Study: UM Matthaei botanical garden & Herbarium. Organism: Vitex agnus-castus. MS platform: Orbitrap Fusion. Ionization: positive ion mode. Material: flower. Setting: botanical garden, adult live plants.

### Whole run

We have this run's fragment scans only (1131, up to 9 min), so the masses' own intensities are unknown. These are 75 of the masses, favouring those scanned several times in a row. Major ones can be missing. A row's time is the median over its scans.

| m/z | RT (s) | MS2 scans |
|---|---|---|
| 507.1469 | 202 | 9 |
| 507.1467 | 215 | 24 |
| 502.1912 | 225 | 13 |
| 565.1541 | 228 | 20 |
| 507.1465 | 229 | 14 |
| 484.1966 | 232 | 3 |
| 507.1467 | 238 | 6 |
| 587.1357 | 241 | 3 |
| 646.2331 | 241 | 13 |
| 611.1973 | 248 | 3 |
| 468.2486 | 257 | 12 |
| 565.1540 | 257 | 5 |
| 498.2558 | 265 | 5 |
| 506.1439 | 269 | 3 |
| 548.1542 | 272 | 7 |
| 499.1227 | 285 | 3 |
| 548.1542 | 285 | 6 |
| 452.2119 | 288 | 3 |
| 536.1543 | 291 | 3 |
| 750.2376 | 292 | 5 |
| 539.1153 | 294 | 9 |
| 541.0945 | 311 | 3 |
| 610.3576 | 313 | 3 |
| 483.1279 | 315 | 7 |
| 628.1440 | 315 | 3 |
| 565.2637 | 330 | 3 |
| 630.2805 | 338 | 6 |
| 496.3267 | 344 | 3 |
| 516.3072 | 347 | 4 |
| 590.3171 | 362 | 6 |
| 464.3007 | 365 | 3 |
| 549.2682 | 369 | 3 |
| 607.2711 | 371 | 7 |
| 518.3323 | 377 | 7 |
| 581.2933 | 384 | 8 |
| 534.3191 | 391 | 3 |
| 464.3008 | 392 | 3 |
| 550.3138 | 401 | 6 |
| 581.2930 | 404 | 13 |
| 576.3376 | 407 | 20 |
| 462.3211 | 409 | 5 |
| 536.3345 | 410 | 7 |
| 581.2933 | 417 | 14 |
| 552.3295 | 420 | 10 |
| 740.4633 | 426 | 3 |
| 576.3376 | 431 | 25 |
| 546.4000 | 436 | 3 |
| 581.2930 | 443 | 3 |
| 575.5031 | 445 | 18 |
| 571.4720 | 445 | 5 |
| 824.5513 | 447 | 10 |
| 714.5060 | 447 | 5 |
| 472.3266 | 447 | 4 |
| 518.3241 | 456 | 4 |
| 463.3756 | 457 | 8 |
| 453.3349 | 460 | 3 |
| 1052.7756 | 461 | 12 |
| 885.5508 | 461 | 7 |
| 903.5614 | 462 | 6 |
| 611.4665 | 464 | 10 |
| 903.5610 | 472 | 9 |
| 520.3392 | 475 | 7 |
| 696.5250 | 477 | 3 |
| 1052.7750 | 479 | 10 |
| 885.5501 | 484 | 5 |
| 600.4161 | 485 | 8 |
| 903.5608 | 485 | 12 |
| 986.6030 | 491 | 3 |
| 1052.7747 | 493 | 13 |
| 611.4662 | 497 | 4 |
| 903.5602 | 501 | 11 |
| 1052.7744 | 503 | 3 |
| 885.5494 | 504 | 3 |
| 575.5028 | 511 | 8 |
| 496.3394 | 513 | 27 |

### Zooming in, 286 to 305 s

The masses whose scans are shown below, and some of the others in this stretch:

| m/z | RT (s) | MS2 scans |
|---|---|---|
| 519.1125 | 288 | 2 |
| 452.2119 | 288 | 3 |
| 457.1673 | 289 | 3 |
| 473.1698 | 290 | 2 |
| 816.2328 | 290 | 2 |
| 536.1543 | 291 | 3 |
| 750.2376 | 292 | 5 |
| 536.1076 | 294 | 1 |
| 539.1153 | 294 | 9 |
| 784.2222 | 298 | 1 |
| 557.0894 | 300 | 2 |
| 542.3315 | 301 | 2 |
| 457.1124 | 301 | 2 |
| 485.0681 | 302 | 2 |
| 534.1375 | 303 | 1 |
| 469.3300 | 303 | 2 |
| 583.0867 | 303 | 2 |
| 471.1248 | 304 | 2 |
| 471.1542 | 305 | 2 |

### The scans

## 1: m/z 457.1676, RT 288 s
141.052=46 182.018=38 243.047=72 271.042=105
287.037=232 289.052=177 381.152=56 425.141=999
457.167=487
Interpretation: C19H30NaO11+; most likely C19H30O11 as [M+Na]+. No structure assigned. (p = 0.99).
Annotated peaks:
- 457.167 precursor
- 425.141 C18H26NaO10+ (CH4O lost)
- 381.152 C17H26NaO8+ (C2H4O3 lost)
- 289.052 C9H14NaO9+
- 287.037 C9H12NaO9+
- 271.042 C9H12NaO8+
- 243.047 C8H12NaO7+
- 141.052 C5H10NaO3+

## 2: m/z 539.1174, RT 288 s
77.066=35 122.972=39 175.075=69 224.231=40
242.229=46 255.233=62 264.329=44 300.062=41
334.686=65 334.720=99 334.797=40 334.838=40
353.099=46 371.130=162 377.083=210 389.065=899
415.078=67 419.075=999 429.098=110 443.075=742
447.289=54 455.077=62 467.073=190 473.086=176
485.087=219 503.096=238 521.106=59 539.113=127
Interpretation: Ion formula probably C25H24NaO12+. This scan alone may not settle the call. (p = 0.84).
Annotated peaks:
- 539.113 precursor
- 521.106 C25H22NaO11+ (H2O lost)
- 415.078 C22H16NaO7+
- 377.083 C16H18NaO9+
- 353.099 C18H18NaO6+
- 175.075 C11H11O2+

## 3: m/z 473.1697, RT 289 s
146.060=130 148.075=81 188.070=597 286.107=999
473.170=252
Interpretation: Ion formula probably C27H25N2O6+. (p = 0.51).
Annotated peaks:
- 473.170 precursor
- 286.107 C16H16NO4+
- 188.070 C11H10NO2+
- 148.075 C9H10NO+
- 146.060 C9H8NO+

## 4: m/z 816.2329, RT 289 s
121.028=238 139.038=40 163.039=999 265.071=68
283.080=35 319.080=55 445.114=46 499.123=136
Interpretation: C38H42NO19+; most likely C38H38O19 as [M+NH4]+. No structure assigned. (p = 0.88). Likely class: Organooxygen compounds.
Annotated peaks:
- 499.123 C25H23O11+
- 445.114 C22H21O10+
- 319.080 C16H15O7+
- 265.071 C13H13O6+
- 163.039 C9H7O3+
- 139.038 C7H7O3+
- 121.028 C7H5O2+
Structure candidates for C38H38O19 [M+NH4]+, most likely first:
- 6% O=C(C=Cc1ccc(O)c(O)c1)OC1CC(O)(C(=O)O)CC(OC(=O)C=Cc2ccc(O)c(O)c2)C1OC(=O)c1ccc(OC2OC(CO)C(O)C(O)C2O)cc1 (in silico)
- 4% O=C(C=Cc1ccc(O)c(O)c1)OC1CC(O)(C(=O)O)CC(OC(=O)c2ccc(OC3OC(CO)C(O)C(O)C3O)cc2)C1OC(=O)C=Cc1ccc(O)c(O)c1 (in silico)
- 90% other

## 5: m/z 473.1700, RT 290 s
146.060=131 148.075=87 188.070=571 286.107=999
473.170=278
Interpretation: Ion formula probably C27H25N2O6+. (p = 0.51).
Annotated peaks:
- 473.170 precursor
- 286.107 C16H16NO4+
- 188.070 C11H10NO2+
- 148.075 C9H10NO+
- 146.060 C9H8NO+

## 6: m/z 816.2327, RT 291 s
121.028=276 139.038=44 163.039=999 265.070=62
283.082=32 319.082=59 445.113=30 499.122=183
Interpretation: C38H42NO19+; most likely C38H38O19 as [M+NH4]+. No structure assigned. (p = 0.88). Likely class: Organooxygen compounds.
Annotated peaks:
- 499.122 C25H23O11+
- 319.082 C16H15O7+
- 265.070 C13H13O6+
- 163.039 C9H7O3+
- 139.038 C7H7O3+
- 121.028 C7H5O2+
Structure candidates for C38H38O19 [M+NH4]+, most likely first:
- 6% O=C(C=Cc1ccc(O)c(O)c1)OC1CC(O)(C(=O)O)CC(OC(=O)C=Cc2ccc(O)c(O)c2)C1OC(=O)c1ccc(OC2OC(CO)C(O)C(O)C2O)cc1 (in silico)
- 4% O=C(C=Cc1ccc(O)c(O)c1)OC1CC(O)(C(=O)O)CC(OC(=O)c2ccc(OC3OC(CO)C(O)C(O)C3O)cc2)C1OC(=O)C=Cc1ccc(O)c(O)c1 (in silico)
- 90% other

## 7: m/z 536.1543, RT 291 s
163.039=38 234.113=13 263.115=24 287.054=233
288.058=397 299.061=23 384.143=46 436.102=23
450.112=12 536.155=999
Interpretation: Tentative formulas, best first: C28H26NO10+ 0.51. Under C28H26NO10+: assigned ions: 436.102 C23H18NO8+, 384.143 C21H22NO6+, 287.054 C15H11O6+, 163.039 C9H7O3+. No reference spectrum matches.

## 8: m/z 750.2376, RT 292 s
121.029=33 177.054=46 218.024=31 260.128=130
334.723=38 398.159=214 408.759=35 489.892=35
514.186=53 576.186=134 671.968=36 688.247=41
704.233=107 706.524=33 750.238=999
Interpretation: Losses from the precursor: CH2O2 to 704.233. Tentative formulas, best first: C38H40NO15+ 0.37. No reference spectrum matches.

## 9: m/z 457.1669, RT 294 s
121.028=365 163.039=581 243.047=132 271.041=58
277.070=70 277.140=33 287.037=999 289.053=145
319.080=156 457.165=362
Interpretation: C19H30NaO11+; most likely C19H30O11 as [M+Na]+. No structure assigned. This scan alone may not settle the call. (p = 0.84).
Annotated peaks:
- 457.165 precursor
- 319.080 C16H15O7+
- 289.053 C9H14NaO9+
- 287.037 C9H12NaO9+
- 277.070 C12H14NaO6+
- 271.041 C9H12NaO8+
- 243.047 C8H12NaO7+
- 163.039 C9H7O3+
- 121.028 C7H5O2+

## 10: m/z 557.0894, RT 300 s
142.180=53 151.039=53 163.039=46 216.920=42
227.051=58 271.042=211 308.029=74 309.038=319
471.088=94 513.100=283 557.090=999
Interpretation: C24H22NaO14+; most likely C24H22O14 as [M+Na]+. No structure assigned. (p = 0.98). Likely class: Flavonoids.
Annotated peaks:
- 557.090 precursor
- 513.100 C23H22NaO12+ (CO2 lost)
- 471.088 C21H20NaO11+ (C3H2O3 lost)
- 308.029 C15H9NaO6+•
- 271.042 C9H12NaO8+
- 163.039 C9H7O3+
- 151.039 C8H7O3+
Structure candidates for C24H22O14 [M+Na]+, most likely first:
- 49% UNII-Y21Y84KXUM, O=C(O)CC(=O)OCC1OC(Oc2c(-c3ccc(O)cc3)oc3cc(O)cc(O)c3c2=O)C(O)C(O)C1O
- 13% O=C(O)CC(=O)OC1C(O)C(CO)OC(Oc2c(-c3ccc(O)cc3)oc3cc(O)cc(O)c3c2=O)C1O
- 11% O=C(O)CC(=O)OC1C(CO)OC(Oc2c(-c3ccc(O)cc3)oc3cc(O)cc(O)c3c2=O)C(O)C1O
- 27% other

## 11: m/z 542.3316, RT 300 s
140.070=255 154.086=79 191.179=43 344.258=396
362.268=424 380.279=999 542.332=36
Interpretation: C28H48NO9+; most likely C28H47NO9 as [M+H]+. No structure assigned. (p = 0.78).
Annotated peaks:
- 542.332 precursor
- 380.279 C22H38NO4+
- 362.268 C22H36NO3+
- 344.258 C22H34NO2+
- 191.179 C14H23+
- 154.086 C8H12NO2+
- 140.070 C7H10NO2+

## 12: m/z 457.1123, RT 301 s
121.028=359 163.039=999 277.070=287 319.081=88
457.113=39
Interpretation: Ion formula C23H21O10+; adduct and structure open. (p = 0.99).
Annotated peaks:
- 457.113 precursor
- 319.081 C16H15O7+
- 277.070 C14H13O6+
- 163.039 C9H7O3+
- 121.028 C7H5O2+

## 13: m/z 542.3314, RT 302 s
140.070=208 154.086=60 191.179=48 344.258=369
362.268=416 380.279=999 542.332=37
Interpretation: C28H48NO9+; most likely C28H47NO9 as [M+H]+. No structure assigned. (p = 0.78).
Annotated peaks:
- 542.332 precursor
- 380.279 C22H38NO4+
- 362.268 C22H36NO3+
- 344.258 C22H34NO2+
- 191.179 C14H23+
- 154.086 C8H12NO2+
- 140.070 C7H10NO2+

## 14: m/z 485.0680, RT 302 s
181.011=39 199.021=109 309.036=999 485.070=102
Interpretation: Tentatively Kaempferol 3-glucuronide, O=C(O)C1OC(Oc2c(-c3ccc(O)cc3)oc3cc(O)cc(O)c3c2=O)C(O)C(O)C1O or a related isomer (C21H18O12, [M+Na]+). (p = 0.61). Likely class: Flavonoids.
Annotated peaks:
- 485.070 precursor
- 309.036 C15H10NaO6+
- 199.021 C6H8NaO6+

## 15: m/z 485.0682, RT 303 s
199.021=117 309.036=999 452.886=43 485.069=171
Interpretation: Ion formula probably C21H18NaO12+. (p = 0.89).
Annotated peaks:
- 485.069 precursor
- 309.036 C15H10NaO6+
- 199.021 C6H8NaO6+
Structure candidates for C21H18O12 [M+Na]+, most likely first:
- 14% kaempferol 5-O-glucuronide, O=C(O)C1OC(Oc2cc(O)cc3oc(-c4ccc(O)cc4)c(O)c(=O)c23)C(O)C(O)C1O
- 7% O=C1C(=Cc2ccc(O)c(O)c2)Oc2cc(OC3OC(C(=O)O)C(O)C(O)C3O)cc(O)c21
- 4% O=C(O)C1OC(Oc2c(-c3ccc(O)c(O)c3)oc3cccc(O)c3c2=O)C(O)C(O)C1O
- 75% other

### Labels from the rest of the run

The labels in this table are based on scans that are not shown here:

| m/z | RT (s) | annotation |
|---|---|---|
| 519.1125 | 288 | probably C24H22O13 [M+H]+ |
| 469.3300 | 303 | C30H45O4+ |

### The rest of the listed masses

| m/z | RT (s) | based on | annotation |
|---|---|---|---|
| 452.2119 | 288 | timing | probably [M+NH4]+ of the molecule that gives 457.1673 (C19H30O11) |
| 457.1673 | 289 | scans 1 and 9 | probably C19H30O11 [M+Na]+ |
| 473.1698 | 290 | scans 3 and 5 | tentatively C27H25N2O6+ |
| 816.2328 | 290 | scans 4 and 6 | probably C38H38O19 [M+NH4]+ |
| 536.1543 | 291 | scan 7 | unknown |
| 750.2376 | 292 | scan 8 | unknown |
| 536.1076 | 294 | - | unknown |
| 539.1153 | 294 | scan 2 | tentatively C25H24NaO12+ |
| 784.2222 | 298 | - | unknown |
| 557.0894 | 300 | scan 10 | probably C24H22O14 [M+Na]+ |
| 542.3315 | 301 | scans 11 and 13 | probably C28H47NO9 [M+H]+ |
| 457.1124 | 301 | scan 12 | C23H21O10+ |
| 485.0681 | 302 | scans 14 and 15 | tentatively Kaempferol 3-glucuronide or an isomer, C21H18O12 [M+Na]+ |
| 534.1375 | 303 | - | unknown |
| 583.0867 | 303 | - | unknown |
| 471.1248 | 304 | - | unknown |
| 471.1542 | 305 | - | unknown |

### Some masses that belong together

- At 289 s, 2 masses probably come from one molecule, C19H30O11: 457.1673 [M+Na]+ and 452.2119 [M+NH4]+.